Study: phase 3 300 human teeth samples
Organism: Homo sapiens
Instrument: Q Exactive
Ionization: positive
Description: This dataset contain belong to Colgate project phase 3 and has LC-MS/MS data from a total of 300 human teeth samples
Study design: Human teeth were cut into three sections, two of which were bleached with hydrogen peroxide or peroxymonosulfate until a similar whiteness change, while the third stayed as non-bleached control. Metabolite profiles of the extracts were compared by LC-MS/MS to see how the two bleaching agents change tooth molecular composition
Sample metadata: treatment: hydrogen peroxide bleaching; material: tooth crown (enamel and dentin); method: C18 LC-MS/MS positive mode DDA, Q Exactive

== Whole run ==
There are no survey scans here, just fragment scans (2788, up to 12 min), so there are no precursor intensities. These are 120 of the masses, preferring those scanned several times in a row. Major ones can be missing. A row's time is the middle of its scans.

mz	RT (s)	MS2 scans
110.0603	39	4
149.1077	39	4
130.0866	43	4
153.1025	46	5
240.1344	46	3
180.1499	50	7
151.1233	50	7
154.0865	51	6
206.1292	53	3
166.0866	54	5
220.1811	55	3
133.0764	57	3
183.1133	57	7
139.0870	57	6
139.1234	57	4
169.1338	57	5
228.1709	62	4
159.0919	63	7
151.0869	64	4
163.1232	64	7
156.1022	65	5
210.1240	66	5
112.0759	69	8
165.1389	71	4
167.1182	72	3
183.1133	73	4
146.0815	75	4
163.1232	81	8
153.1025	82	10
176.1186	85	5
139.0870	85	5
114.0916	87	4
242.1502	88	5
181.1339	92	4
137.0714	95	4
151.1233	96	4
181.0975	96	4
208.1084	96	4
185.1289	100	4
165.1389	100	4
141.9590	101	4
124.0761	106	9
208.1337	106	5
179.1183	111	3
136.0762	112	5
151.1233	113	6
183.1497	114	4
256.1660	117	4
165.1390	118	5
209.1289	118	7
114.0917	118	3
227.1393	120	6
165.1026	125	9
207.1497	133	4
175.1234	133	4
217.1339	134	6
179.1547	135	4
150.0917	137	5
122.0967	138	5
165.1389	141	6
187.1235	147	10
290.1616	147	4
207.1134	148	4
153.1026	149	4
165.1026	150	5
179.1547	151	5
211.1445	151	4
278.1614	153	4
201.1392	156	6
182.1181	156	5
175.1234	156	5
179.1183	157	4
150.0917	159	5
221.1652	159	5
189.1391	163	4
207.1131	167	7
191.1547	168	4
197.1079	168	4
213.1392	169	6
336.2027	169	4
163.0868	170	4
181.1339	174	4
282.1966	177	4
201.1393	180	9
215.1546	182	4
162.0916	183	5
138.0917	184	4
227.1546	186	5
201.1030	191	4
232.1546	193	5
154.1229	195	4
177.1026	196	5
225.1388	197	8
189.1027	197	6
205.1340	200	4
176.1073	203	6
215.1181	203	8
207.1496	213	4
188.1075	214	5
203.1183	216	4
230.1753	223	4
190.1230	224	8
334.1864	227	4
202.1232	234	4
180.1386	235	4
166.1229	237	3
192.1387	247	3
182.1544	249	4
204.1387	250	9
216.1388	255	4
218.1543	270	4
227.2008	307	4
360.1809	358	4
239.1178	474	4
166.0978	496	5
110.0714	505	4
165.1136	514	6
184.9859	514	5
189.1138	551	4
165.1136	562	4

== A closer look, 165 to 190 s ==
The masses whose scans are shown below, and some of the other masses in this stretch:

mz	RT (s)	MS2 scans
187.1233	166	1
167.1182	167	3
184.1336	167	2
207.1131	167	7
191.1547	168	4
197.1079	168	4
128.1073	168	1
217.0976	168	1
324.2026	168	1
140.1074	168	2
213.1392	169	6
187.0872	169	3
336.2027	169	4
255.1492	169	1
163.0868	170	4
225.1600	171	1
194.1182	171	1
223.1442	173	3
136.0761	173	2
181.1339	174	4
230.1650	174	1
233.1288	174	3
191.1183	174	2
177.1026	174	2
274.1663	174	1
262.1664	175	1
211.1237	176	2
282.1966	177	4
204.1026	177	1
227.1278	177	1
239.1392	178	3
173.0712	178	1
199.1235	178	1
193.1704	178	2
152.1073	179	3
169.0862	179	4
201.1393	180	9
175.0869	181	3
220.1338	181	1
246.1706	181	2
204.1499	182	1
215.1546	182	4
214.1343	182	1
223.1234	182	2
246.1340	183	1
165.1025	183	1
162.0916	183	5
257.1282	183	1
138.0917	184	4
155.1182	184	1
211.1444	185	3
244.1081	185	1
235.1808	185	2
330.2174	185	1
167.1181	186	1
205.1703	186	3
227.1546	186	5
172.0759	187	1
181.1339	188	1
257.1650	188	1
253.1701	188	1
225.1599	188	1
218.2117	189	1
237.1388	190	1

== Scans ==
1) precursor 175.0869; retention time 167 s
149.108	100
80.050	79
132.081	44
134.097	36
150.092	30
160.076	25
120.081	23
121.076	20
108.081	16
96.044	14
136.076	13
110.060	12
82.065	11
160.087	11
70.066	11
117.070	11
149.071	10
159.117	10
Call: Tentative composition C10H11N2O+. Confidence 0.88.
Assigned peaks: 70.066 C4H8N+ (loss of C6H3NO) | 80.050 C5H6N+ (loss of C5H5NO) | 82.065 C5H8N+ (loss of C5H3NO) | 96.044 C5H6NO+ (loss of C5H5N) | 108.081 C7H10N+ (loss of C3HNO) | 110.060 C6H8NO+ (loss of C4H3N) | 117.070 C9H9+ (loss of CH2N2O) | 120.081 C8H10N+ (loss of C2HNO) | 121.076 C7H9N2+ (loss of C3H2O) | 132.081 C9H10N+ (loss of HNCO) | 136.076 C8H10NO+ (loss of C2HN) | 149.071 C8H9N2O+ (loss of C2H2)

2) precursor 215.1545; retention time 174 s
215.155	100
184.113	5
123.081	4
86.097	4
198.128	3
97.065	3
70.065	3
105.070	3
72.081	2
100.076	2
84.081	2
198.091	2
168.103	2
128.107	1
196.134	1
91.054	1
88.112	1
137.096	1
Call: C14H19N2+; most likely C14H18N2 as [M+H]+. No structure assigned. Confidence 0.75.
Assigned peaks: 70.065 C4H8N+ (loss of C10H11N) | 72.081 C4H10N+ (loss of C10H9N) | 84.081 C5H10N+ (loss of C9H9N) | 86.097 C5H12N+ (loss of C9H7N) | 88.112 C5H14N+ (loss of C9H5N) | 91.054 C7H7+ (loss of C7H12N2) | 105.070 C8H9+ (loss of C6H10N2) | 184.113 C13H14N+ (loss of CH5N) | 198.128 C14H16N+ (loss of NH3) | 215.155 C14H19N2+ (precursor)

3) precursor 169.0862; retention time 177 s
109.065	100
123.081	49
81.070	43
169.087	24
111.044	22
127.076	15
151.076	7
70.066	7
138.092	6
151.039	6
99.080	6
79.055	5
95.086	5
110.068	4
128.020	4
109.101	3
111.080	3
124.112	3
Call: Ion formula C9H13O3+; adduct and structure open. Confidence 1.00.
Assigned peaks: 79.055 C6H7+ (loss of C3H6O3) | 81.070 C6H9+ (loss of C3H4O3) | 95.086 C7H11+ (loss of C2H2O3) | 99.080 C6H11O+ (loss of C3H2O2) | 109.065 C7H9O+ (loss of C2H4O2) | 111.044 C6H7O2+ (loss of C3H6O) | 123.081 C8H11O+ (loss of CH2O2) | 127.076 C7H11O2+ (loss of C2H2O) | 151.076 C9H11O2+ (loss of H2O) | 169.087 C9H13O3+ (precursor)

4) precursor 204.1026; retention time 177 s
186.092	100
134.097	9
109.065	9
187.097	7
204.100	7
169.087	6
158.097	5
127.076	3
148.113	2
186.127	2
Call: Ion formula C12H14NO2+; adduct and structure open. Confidence 0.99.
Assigned peaks: 109.065 C7H9O+ (loss of C5H5NO) | 134.097 C9H12N+ (loss of C3H2O2) | 158.097 C11H12N+ (loss of CH2O2) | 186.092 C12H12NO+ (loss of H2O) | 204.100 C12H14NO2+ (precursor)

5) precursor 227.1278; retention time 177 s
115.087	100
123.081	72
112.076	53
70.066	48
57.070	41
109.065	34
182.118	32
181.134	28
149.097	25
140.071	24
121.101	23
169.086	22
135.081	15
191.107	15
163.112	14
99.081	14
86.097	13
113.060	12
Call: Precursor loses 2 H2O to 191.107, CH2O2 + H2O to 163.112. Low-mass fragments fit 169.086 C9H13O3+, 163.112 C11H15O+, 149.097 C10H13O+, 135.081 C9H11O+, 123.081 C8H11O+, 121.101 C9H13+, 113.060 C6H9O2+, 109.065 C7H9O+, 99.081 C6H11O+, 86.097 C5H12N+, 70.066 C4H8N+, 57.070 C4H9+. Commonly read as 70.066 (proline immonium), though other structures fit.

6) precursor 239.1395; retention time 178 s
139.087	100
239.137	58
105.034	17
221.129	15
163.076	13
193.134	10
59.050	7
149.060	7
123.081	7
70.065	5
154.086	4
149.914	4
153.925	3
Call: C12H19N2O3+; most likely C12H18N2O3 as [M+H]+. No structure assigned. Confidence 0.85.
Assigned peaks: 59.050 C3H7O+ (loss of C9H12N2O2) | 70.065 C4H8N+ (loss of C8H11NO3) | 105.034 C7H5O+ (loss of C5H14N2O2) | 123.081 C8H11O+ (loss of C4H8N2O2) | 139.087 C7H11N2O+ (loss of C5H8O2) | 149.060 C9H9O2+ (loss of C3H10N2O) | 163.076 C10H11O2+ (loss of C2H8N2O) | 193.134 C11H17N2O+ (loss of CH2O2) | 221.129 C12H17N2O2+ (loss of H2O) | 239.137 C12H19N2O3+ (precursor)

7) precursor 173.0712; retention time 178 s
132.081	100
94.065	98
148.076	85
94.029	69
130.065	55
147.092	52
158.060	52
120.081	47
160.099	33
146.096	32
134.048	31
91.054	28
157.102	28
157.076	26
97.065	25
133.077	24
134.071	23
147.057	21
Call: Precursor loses HNCO to 130.065. Low-mass fragments fit 158.060 C10H8NO+, 157.076 C10H9N2+, 133.077 C8H9N2+, 130.065 C9H8N+, 97.065 C6H9O+, 94.065 C6H8N+, 94.029 C5H4NO+, 91.054 C7H7+. Commonly read as 130.065 (indole methylene), 91.054 (benzyl or tropylium), though other structures fit.

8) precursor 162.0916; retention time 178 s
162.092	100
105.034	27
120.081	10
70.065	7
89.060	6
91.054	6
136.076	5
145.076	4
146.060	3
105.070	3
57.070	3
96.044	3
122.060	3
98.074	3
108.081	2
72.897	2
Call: Ion formula C10H12NO+; adduct and structure open. Confidence 0.99.
Assigned peaks: 57.070 C4H9+ (loss of C6H3NO) | 70.065 C4H8N+ (loss of C6H4O) | 91.054 C7H7+ (loss of C3H5NO) | 96.044 C5H6NO+ (loss of C5H6) | 105.034 C7H5O+ (loss of C3H7N) | 105.070 C8H9+ (loss of C2H3NO) | 108.081 C7H10N+ (loss of C3H2O) | 120.081 C8H10N+ (loss of C2H2O) | 122.060 C7H8NO+ (loss of C3H4) | 136.076 C8H10NO+ (loss of C2H2) | 146.060 C9H8NO+ (loss of CH4) | 162.092 C10H12NO+ (precursor)

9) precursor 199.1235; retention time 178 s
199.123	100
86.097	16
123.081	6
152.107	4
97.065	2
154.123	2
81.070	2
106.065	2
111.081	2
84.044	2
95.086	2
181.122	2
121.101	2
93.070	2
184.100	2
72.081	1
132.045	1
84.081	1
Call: Tentative composition C13H15N2+.

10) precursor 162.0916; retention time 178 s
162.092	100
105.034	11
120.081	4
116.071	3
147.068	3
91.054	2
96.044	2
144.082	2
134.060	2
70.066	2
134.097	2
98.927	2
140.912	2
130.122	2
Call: Ion formula C10H12NO+; adduct and structure open. Confidence 1.00.
Assigned peaks: 70.066 C4H8N+ (loss of C6H4O) | 91.054 C7H7+ (loss of C3H5NO) | 96.044 C5H6NO+ (loss of C5H6) | 105.034 C7H5O+ (loss of C3H7N) | 120.081 C8H10N+ (loss of C2H2O) | 134.060 C8H8NO+ (loss of C2H4) | 134.097 C9H12N+ (loss of CO) | 144.082 C10H10N+ (loss of H2O) | 147.068 C9H9NO+• | 162.092 C10H12NO+ (precursor)

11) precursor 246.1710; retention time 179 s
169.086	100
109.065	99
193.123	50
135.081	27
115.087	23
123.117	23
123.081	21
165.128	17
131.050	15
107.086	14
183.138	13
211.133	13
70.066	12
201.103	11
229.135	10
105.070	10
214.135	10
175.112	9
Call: C12H24NO4+; most likely C12H20O4 as [M+NH4]+. No structure assigned. Confidence 0.95.
Assigned peaks: 105.070 C8H9+ | 107.086 C8H11+ | 109.065 C7H9O+ | 123.081 C8H11O+ | 123.117 C9H15+ (loss of C3H9NO4) | 131.050 C9H7O+ | 135.081 C9H11O+ | 165.128 C11H17O+ | 169.086 C9H13O3+ | 175.112 C12H15O+ | 183.138 C11H19O2+ (loss of CH5NO2) | 193.123 C12H17O2+ (loss of 2 H2O + NH3) | 211.133 C12H19O3+ (loss of H2O + NH3)

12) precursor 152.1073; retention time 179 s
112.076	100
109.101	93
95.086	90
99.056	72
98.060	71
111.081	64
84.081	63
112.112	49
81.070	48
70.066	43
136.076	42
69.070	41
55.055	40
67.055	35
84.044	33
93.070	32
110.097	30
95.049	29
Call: Ion formula C9H14NO+; adduct and structure open. Confidence 0.97.
Assigned peaks: 55.055 C4H7+ (loss of C5H7NO) | 67.055 C5H7+ (loss of C4H7NO) | 69.070 C5H9+ (loss of C4H5NO) | 70.066 C4H8N+ (loss of C5H6O) | 81.070 C6H9+ (loss of C3H5NO) | 84.044 C4H6NO+ (loss of C5H8) | 84.081 C5H10N+ (loss of C4H4O) | 93.070 C7H9+ (loss of C2H5NO) | 95.049 C6H7O+ (loss of C3H7N) | 95.086 C7H11+ (loss of C2H3NO) | 98.060 C5H8NO+ (loss of C4H6) | 109.101 C8H13+ (loss of HNCO) | 110.097 C7H12N+ (loss of C2H2O) | 111.081 C7H11O+ (loss of C2H3N) | 112.076 C6H10NO+ (loss of C3H4) | 136.076 C8H10NO+ (loss of CH4)

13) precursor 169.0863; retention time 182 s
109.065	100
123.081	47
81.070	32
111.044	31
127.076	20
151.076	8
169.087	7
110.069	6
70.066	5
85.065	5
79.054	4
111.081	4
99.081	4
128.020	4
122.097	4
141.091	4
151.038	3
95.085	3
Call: Ion formula C9H13O3+; adduct and structure open. Confidence 1.00.
Assigned peaks: 79.054 C6H7+ (loss of C3H6O3) | 81.070 C6H9+ (loss of C3H4O3) | 85.065 C5H9O+ (loss of C4H4O2) | 99.081 C6H11O+ (loss of C3H2O2) | 109.065 C7H9O+ (loss of C2H4O2) | 111.044 C6H7O2+ (loss of C3H6O) | 111.081 C7H11O+ (loss of C2H2O2) | 123.081 C8H11O+ (loss of CH2O2) | 127.076 C7H11O2+ (loss of C2H2O) | 151.076 C9H11O2+ (loss of H2O) | 169.087 C9H13O3+ (precursor)

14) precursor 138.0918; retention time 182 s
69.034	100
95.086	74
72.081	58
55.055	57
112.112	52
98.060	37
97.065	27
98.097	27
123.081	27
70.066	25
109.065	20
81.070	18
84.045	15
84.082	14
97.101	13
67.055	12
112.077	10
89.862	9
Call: Ion formula C8H12NO+; adduct and structure open. Confidence 0.96.
Assigned peaks: 55.055 C4H7+ (loss of C4H5NO) | 67.055 C5H7+ (loss of C3H5NO) | 69.034 C4H5O+ (loss of C4H7N) | 70.066 C4H8N+ (loss of C4H4O) | 72.081 C4H10N+ (loss of C4H2O) | 81.070 C6H9+ (loss of C2H3NO) | 84.045 C4H6NO+ (loss of C4H6) | 84.082 C5H10N+ (loss of C3H2O) | 95.086 C7H11+ (loss of HNCO) | 97.065 C6H9O+ (loss of C2H3N) | 98.060 C5H8NO+ (loss of C3H4) | 109.065 C7H9O+ (loss of CH3N) | 112.077 C6H10NO+ (loss of C2H2)

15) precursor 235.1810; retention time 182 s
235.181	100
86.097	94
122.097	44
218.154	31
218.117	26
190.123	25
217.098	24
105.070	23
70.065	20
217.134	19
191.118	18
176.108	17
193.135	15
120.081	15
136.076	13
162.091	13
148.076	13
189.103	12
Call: Tentative composition C14H23N2O+. Confidence 0.57.
Assigned peaks: 70.065 C4H8N+ (loss of C10H15NO) | 86.097 C5H12N+ (loss of C9H11NO) | 105.070 C8H9+ (loss of C6H14N2O) | 120.081 C8H10N+ (loss of C6H13NO) | 122.097 C8H12N+ (loss of C6H11NO) | 136.076 C8H10NO+ (loss of C6H13N) | 148.076 C9H10NO+ (loss of C5H13N) | 162.091 C10H12NO+ (loss of C4H11N) | 176.108 C11H14NO+ (loss of C3H9N) | 190.123 C12H16NO+ (loss of C2H7N) | 191.118 C11H15N2O+ (loss of C3H8) | 193.135 C11H17N2O+ (loss of C3H6) | 218.154 C14H20NO+ (loss of NH3) | 235.181 C14H23N2O+ (precursor)

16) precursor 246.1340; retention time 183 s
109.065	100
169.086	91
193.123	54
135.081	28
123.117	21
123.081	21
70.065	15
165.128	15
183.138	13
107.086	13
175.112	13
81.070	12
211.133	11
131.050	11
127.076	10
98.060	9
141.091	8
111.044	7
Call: C11H20NO5+; most likely C11H16O5 as [M+NH4]+. No structure assigned. Confidence 0.96.
Assigned peaks: 81.070 C6H9+ (loss of C5H11NO5) | 107.086 C8H11+ (loss of C3H9NO5) | 109.065 C7H9O+ (loss of C4H11NO4) | 111.044 C6H7O2+ (loss of C5H13NO3) | 123.081 C8H11O+ (loss of C3H9NO4) | 123.117 C9H15+ (loss of C2H5NO5) | 127.076 C7H11O2+ (loss of C4H9NO3) | 131.050 C9H7O+ | 135.081 C9H11O+ | 141.091 C8H13O2+ (loss of C3H7NO3) | 169.086 C9H13O3+ (loss of C2H7NO2)

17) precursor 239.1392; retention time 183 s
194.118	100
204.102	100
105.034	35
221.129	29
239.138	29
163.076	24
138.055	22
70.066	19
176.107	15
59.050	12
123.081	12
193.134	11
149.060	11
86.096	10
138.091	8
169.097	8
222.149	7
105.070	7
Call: Ion formula C12H19N2O3+; adduct and structure open. Confidence 0.99.
Assigned peaks: 59.050 C3H7O+ (loss of C9H12N2O2) | 70.066 C4H8N+ (loss of C8H11NO3) | 86.096 C5H12N+ (loss of C7H7NO3) | 105.034 C7H5O+ (loss of C5H14N2O2) | 105.070 C8H9+ (loss of C4H10N2O3) | 123.081 C8H11O+ (loss of C4H8N2O2) | 138.055 C7H8NO2+ (loss of C5H11NO) | 138.091 C8H12NO+ (loss of C4H7NO2) | 149.060 C9H9O2+ (loss of C3H10N2O) | 163.076 C10H11O2+ (loss of C2H8N2O) | 169.097 C8H13N2O2+ (loss of C4H6O) | 176.107 C11H14NO+ (loss of CH5NO2) | 193.134 C11H17N2O+ (loss of CH2O2) | 194.118 C11H16NO2+ (loss of CH3NO) | 204.102 C12H14NO2+ (loss of H2O + NH3) | 221.129 C12H17N2O2+ (loss of H2O) | 239.138 C12H19N2O3+ (precursor)

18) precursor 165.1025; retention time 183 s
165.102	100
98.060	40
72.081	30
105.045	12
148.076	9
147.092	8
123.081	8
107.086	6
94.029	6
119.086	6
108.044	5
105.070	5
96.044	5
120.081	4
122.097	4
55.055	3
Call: Ion formula C9H13N2O+; adduct and structure open. Confidence 1.00.
Assigned peaks: 55.055 C4H7+ (loss of C5H6N2O) | 72.081 C4H10N+ (loss of C5H3NO) | 94.029 C5H4NO+ (loss of C4H9N) | 96.044 C5H6NO+ (loss of C4H7N) | 98.060 C5H8NO+ (loss of C4H5N) | 105.045 C6H5N2+ (loss of C3H8O) | 105.070 C8H9+ (loss of CH4N2O) | 107.086 C8H11+ (loss of CH2N2O) | 108.044 C6H6NO+ (loss of C3H7N) | 120.081 C8H10N+ (loss of CH3NO) | 122.097 C8H12N+ (loss of HNCO) | 123.081 C8H11O+ (loss of CH2N2) | 147.092 C9H11N2+ (loss of H2O) | 148.076 C9H10NO+ (loss of NH3) | 165.102 C9H13N2O+ (precursor)

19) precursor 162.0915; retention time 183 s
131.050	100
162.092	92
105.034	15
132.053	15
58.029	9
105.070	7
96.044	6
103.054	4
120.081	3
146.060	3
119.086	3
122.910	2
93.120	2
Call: Ion formula C10H12NO+; adduct and structure open. Confidence 1.00.
Assigned peaks: 58.029 C2H4NO+ (loss of C8H8) | 96.044 C5H6NO+ (loss of C5H6) | 103.054 C8H7+ (loss of C2H5NO) | 105.034 C7H5O+ (loss of C3H7N) | 105.070 C8H9+ (loss of C2H3NO) | 131.050 C9H7O+ (loss of CH5N) | 162.092 C10H12NO+ (precursor)

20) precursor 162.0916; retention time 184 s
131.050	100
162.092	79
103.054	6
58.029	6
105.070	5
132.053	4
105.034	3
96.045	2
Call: Ion formula C10H12NO+; adduct and structure open. Confidence 1.00.
Assigned peaks: 58.029 C2H4NO+ (loss of C8H8) | 103.054 C8H7+ (loss of C2H5NO) | 105.070 C8H9+ (loss of C2H3NO) | 131.050 C9H7O+ (loss of CH5N) | 162.092 C10H12NO+ (precursor)

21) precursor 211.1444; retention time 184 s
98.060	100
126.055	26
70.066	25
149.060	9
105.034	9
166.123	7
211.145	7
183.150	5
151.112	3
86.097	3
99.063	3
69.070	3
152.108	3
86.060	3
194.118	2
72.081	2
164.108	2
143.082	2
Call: Ion formula C11H19N2O2+; adduct and structure open. Confidence 0.99. Class: Carboxylic acids and derivatives.
Assigned peaks: 70.066 C4H8N+ (loss of C7H11NO2) | 98.060 C5H8NO+ (loss of C6H11NO) | 105.034 C7H5O+ | 126.055 C6H8NO2+ (loss of C5H11N) | 166.123 C10H16NO+ (loss of CH3NO) | 183.150 C10H19N2O+ (loss of CO) | 211.145 C11H19N2O2+ (precursor)

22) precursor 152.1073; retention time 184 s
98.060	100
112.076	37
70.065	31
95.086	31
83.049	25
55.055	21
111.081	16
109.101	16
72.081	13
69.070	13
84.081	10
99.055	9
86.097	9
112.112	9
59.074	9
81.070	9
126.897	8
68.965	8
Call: Ion formula C9H14NO+; adduct and structure open. Confidence 0.97.
Assigned peaks: 55.055 C4H7+ (loss of C5H7NO) | 69.070 C5H9+ (loss of C4H5NO) | 70.065 C4H8N+ (loss of C5H6O) | 72.081 C4H10N+ (loss of C5H4O) | 81.070 C6H9+ (loss of C3H5NO) | 83.049 C5H7O+ (loss of C4H7N) | 84.081 C5H10N+ (loss of C4H4O) | 86.097 C5H12N+ (loss of C4H2O) | 95.086 C7H11+ (loss of C2H3NO) | 98.060 C5H8NO+ (loss of C4H6) | 109.101 C8H13+ (loss of HNCO) | 111.081 C7H11O+ (loss of C2H3N) | 112.076 C6H10NO+ (loss of C3H4)

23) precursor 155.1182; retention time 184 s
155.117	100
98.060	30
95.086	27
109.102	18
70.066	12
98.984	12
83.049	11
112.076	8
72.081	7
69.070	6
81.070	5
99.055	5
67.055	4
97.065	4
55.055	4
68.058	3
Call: Ion formula C8H15N2O+; adduct and structure open. Confidence 1.00.
Assigned peaks: 55.055 C4H7+ (loss of C4H8N2O) | 67.055 C5H7+ (loss of C3H8N2O) | 69.070 C5H9+ (loss of C3H6N2O) | 70.066 C4H8N+ (loss of C4H7NO) | 72.081 C4H10N+ (loss of C4H5NO) | 81.070 C6H9+ (loss of C2H6N2O) | 83.049 C5H7O+ (loss of C3H8N2) | 95.086 C7H11+ (loss of CH4N2O) | 97.065 C6H9O+ (loss of C2H6N2) | 98.060 C5H8NO+ (loss of C3H7N) | 99.055 C4H7N2O+ (loss of C4H8) | 112.076 C6H10NO+ (loss of C2H5N) | 155.117 C8H15N2O+ (precursor)

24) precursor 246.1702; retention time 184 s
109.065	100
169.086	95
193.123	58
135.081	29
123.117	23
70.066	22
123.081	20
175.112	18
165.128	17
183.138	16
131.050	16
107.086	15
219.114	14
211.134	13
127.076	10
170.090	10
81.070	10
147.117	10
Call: Ion formula C12H24NO4+; adduct and structure open. Confidence 1.00.
Assigned peaks: 81.070 C6H9+ (loss of C6H15NO4) | 107.086 C8H11+ | 109.065 C7H9O+ | 123.081 C8H11O+ | 123.117 C9H15+ (loss of C3H9NO4) | 127.076 C7H11O2+ (loss of C5H13NO2) | 131.050 C9H7O+ | 135.081 C9H11O+ | 147.117 C11H15+ | 165.128 C11H17O+ | 169.086 C9H13O3+ | 175.112 C12H15O+ | 183.138 C11H19O2+ (loss of CH5NO2) | 193.123 C12H17O2+ (loss of 2 H2O + NH3) | 211.134 C12H19O3+ (loss of H2O + NH3)

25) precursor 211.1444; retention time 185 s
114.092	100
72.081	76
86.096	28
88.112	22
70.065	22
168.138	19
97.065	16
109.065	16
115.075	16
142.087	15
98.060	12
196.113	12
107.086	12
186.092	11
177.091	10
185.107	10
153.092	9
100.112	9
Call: C11H19N2O2+; most likely C11H18N2O2 as [M+H]+. No structure assigned. Confidence 1.00.
Assigned peaks: 70.065 C4H8N+ (loss of C7H11NO2) | 72.081 C4H10N+ (loss of C7H9NO2) | 86.096 C5H12N+ (loss of C6H7NO2) | 88.112 C5H14N+ (loss of C6H5NO2) | 97.065 C6H9O+ (loss of C5H10N2O) | 98.060 C5H8NO+ (loss of C6H11NO) | 100.112 C6H14N+ (loss of C5H5NO2) | 107.086 C8H11+ (loss of C3H8N2O2) | 109.065 C7H9O+ (loss of C4H10N2O) | 114.092 C6H12NO+ (loss of C5H7NO) | 115.075 C6H11O2+ (loss of C5H8N2) | 142.087 C7H12NO2+ (loss of C4H7N) | 153.092 C9H13O2+ (loss of C2H6N2) | 168.138 C10H18NO+ (loss of HNCO)
Structure candidates for C11H18N2O2 [M+H]+, most likely first: Cyclo(proline-leucine), CC(C)CC1NC(=O)C2CCCN2C1=O 0.16 | CC(C)C1C(=O)N2CCCC2C(=O)N1C 0.05 | something else 0.79

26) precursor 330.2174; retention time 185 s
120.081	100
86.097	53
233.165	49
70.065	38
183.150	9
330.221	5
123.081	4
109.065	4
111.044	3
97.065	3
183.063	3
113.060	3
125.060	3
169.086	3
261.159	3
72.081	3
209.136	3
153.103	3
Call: Low-mass fragments fit 120.081 C8H10N+, 86.097 C5H12N+, 70.065 C4H8N+. Commonly read as 120.081 (phenylalanine immonium), 86.097 (leucine or isoleucine immonium), 70.065 (proline immonium), though other structures fit. Formula candidates: C19H28N3O2+ 0.15.

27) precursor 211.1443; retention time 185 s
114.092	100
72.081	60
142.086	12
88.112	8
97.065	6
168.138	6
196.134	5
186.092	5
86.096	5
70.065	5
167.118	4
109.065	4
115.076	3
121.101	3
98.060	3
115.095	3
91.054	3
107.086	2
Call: Ion formula C11H19N2O2+; adduct and structure open. Confidence 1.00.
Assigned peaks: 70.065 C4H8N+ (loss of C7H11NO2) | 72.081 C4H10N+ (loss of C7H9NO2) | 86.096 C5H12N+ (loss of C6H7NO2) | 88.112 C5H14N+ (loss of C6H5NO2) | 97.065 C6H9O+ (loss of C5H10N2O) | 114.092 C6H12NO+ (loss of C5H7NO) | 142.086 C7H12NO2+ (loss of C4H7N) | 167.118 C9H15N2O+ (loss of C2H4O) | 168.138 C10H18NO+ (loss of HNCO)

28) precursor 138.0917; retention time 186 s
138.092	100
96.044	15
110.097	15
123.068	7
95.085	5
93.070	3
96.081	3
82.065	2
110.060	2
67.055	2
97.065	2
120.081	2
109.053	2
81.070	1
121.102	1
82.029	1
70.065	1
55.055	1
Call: Ion formula C8H12NO+; adduct and structure open. Confidence 0.98.
Assigned peaks: 55.055 C4H7+ (loss of C4H5NO) | 67.055 C5H7+ (loss of C3H5NO) | 70.065 C4H8N+ (loss of C4H4O) | 81.070 C6H9+ (loss of C2H3NO) | 82.029 C4H4NO+ (loss of C4H8) | 82.065 C5H8N+ (loss of C3H4O) | 93.070 C7H9+ (loss of CH3NO) | 95.085 C7H11+ (loss of HNCO) | 96.044 C5H6NO+ (loss of C3H6) | 96.081 C6H10N+ (loss of C2H2O) | 97.065 C6H9O+ (loss of C2H3N) | 109.053 C6H7NO+• | 110.060 C6H8NO+ (loss of C2H4) | 110.097 C7H12N+ (loss of CO) | 120.081 C8H10N+ (loss of H2O) | 123.068 C7H9NO+• | 138.092 C8H12NO+ (precursor)

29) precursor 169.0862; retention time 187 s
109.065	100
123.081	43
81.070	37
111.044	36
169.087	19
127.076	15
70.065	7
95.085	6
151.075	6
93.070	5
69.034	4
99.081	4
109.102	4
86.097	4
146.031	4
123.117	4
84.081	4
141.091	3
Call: Ion formula C9H13O3+; adduct and structure open. Confidence 1.00.
Assigned peaks: 69.034 C4H5O+ (loss of C5H8O2) | 81.070 C6H9+ (loss of C3H4O3) | 93.070 C7H9+ (loss of C2H4O3) | 95.085 C7H11+ (loss of C2H2O3) | 99.081 C6H11O+ (loss of C3H2O2) | 109.065 C7H9O+ (loss of C2H4O2) | 111.044 C6H7O2+ (loss of C3H6O) | 123.081 C8H11O+ (loss of CH2O2) | 127.076 C7H11O2+ (loss of C2H2O) | 151.075 C9H11O2+ (loss of H2O) | 169.087 C9H13O3+ (precursor)

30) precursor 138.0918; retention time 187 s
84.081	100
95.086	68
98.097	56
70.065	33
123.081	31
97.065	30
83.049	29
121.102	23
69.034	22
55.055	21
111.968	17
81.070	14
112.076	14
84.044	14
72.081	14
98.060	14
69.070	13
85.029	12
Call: Ion formula C8H12NO+; adduct and structure open. Confidence 0.98.
Assigned peaks: 55.055 C4H7+ (loss of C4H5NO) | 69.034 C4H5O+ (loss of C4H7N) | 69.070 C5H9+ (loss of C3H3NO) | 70.065 C4H8N+ (loss of C4H4O) | 72.081 C4H10N+ (loss of C4H2O) | 81.070 C6H9+ (loss of C2H3NO) | 83.049 C5H7O+ (loss of C3H5N) | 84.044 C4H6NO+ (loss of C4H6) | 84.081 C5H10N+ (loss of C3H2O) | 95.086 C7H11+ (loss of HNCO) | 97.065 C6H9O+ (loss of C2H3N) | 98.060 C5H8NO+ (loss of C3H4) | 112.076 C6H10NO+ (loss of C2H2)

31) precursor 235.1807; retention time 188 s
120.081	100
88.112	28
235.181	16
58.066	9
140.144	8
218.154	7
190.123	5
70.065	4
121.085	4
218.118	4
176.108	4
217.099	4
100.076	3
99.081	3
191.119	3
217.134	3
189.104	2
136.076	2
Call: C14H23N2O+; most likely C14H22N2O as [M+H]+. No structure assigned. Confidence 0.87.
Assigned peaks: 58.066 C3H8N+ (loss of C11H15NO) | 70.065 C4H8N+ (loss of C10H15NO) | 88.112 C5H14N+ (loss of C9H9NO) | 120.081 C8H10N+ (loss of C6H13NO) | 140.144 C9H18N+ (loss of C5H5NO) | 190.123 C12H16NO+ (loss of C2H7N) | 218.154 C14H20NO+ (loss of NH3) | 235.181 C14H23N2O+ (precursor)

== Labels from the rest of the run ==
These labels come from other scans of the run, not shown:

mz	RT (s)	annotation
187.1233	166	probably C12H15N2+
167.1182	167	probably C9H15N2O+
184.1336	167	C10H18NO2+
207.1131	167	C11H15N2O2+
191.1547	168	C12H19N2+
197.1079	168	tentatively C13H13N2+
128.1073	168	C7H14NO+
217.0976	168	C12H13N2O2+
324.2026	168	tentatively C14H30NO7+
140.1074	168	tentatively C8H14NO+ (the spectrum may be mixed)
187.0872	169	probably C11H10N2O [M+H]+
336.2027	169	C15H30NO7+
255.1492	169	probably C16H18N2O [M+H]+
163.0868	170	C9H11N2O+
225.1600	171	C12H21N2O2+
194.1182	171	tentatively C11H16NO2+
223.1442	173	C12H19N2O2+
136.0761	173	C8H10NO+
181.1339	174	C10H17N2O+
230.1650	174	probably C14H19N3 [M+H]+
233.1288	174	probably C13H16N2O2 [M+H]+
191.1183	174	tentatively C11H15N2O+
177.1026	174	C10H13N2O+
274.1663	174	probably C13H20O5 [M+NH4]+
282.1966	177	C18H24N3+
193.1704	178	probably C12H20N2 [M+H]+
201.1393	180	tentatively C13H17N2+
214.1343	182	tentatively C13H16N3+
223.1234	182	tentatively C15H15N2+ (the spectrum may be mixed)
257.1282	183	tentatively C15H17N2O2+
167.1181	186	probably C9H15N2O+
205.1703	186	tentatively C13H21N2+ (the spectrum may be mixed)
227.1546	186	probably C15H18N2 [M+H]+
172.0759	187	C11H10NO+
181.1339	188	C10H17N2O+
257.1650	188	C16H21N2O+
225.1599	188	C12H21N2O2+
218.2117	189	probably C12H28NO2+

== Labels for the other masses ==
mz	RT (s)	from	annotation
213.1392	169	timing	probably [M+H-NH3]+ of the molecule that gives 230.1650 (C14H19N3)
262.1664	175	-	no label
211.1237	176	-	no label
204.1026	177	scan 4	C12H14NO2+
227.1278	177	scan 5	no label
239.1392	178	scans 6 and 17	probably C12H18N2O3 [M+H]+
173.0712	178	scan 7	no label
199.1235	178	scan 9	tentatively C13H15N2+
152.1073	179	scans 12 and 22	C9H14NO+
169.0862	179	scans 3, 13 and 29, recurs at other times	C9H13O3+ (perhaps background, or a peak's tail)
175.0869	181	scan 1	tentatively C10H11N2O+
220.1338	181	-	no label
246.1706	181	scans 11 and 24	probably C12H20O4 [M+NH4]+
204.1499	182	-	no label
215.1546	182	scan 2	probably C14H18N2 [M+H]+
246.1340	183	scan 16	probably C11H16O5 [M+NH4]+
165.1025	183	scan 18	C9H13N2O+
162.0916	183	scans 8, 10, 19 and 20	C10H12NO+
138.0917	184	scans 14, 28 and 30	C8H12NO+
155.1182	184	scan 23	C8H15N2O+
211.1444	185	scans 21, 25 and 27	probably C11H18N2O2 [M+H]+
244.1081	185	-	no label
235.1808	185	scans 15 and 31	probably C14H22N2O [M+H]+
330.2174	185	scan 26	no label
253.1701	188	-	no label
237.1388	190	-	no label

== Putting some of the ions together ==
- At 174 s, 2 masses probably come from one molecule, C14H19N3: 230.1650 [M+H]+ and 213.1392 [M+H-NH3]+.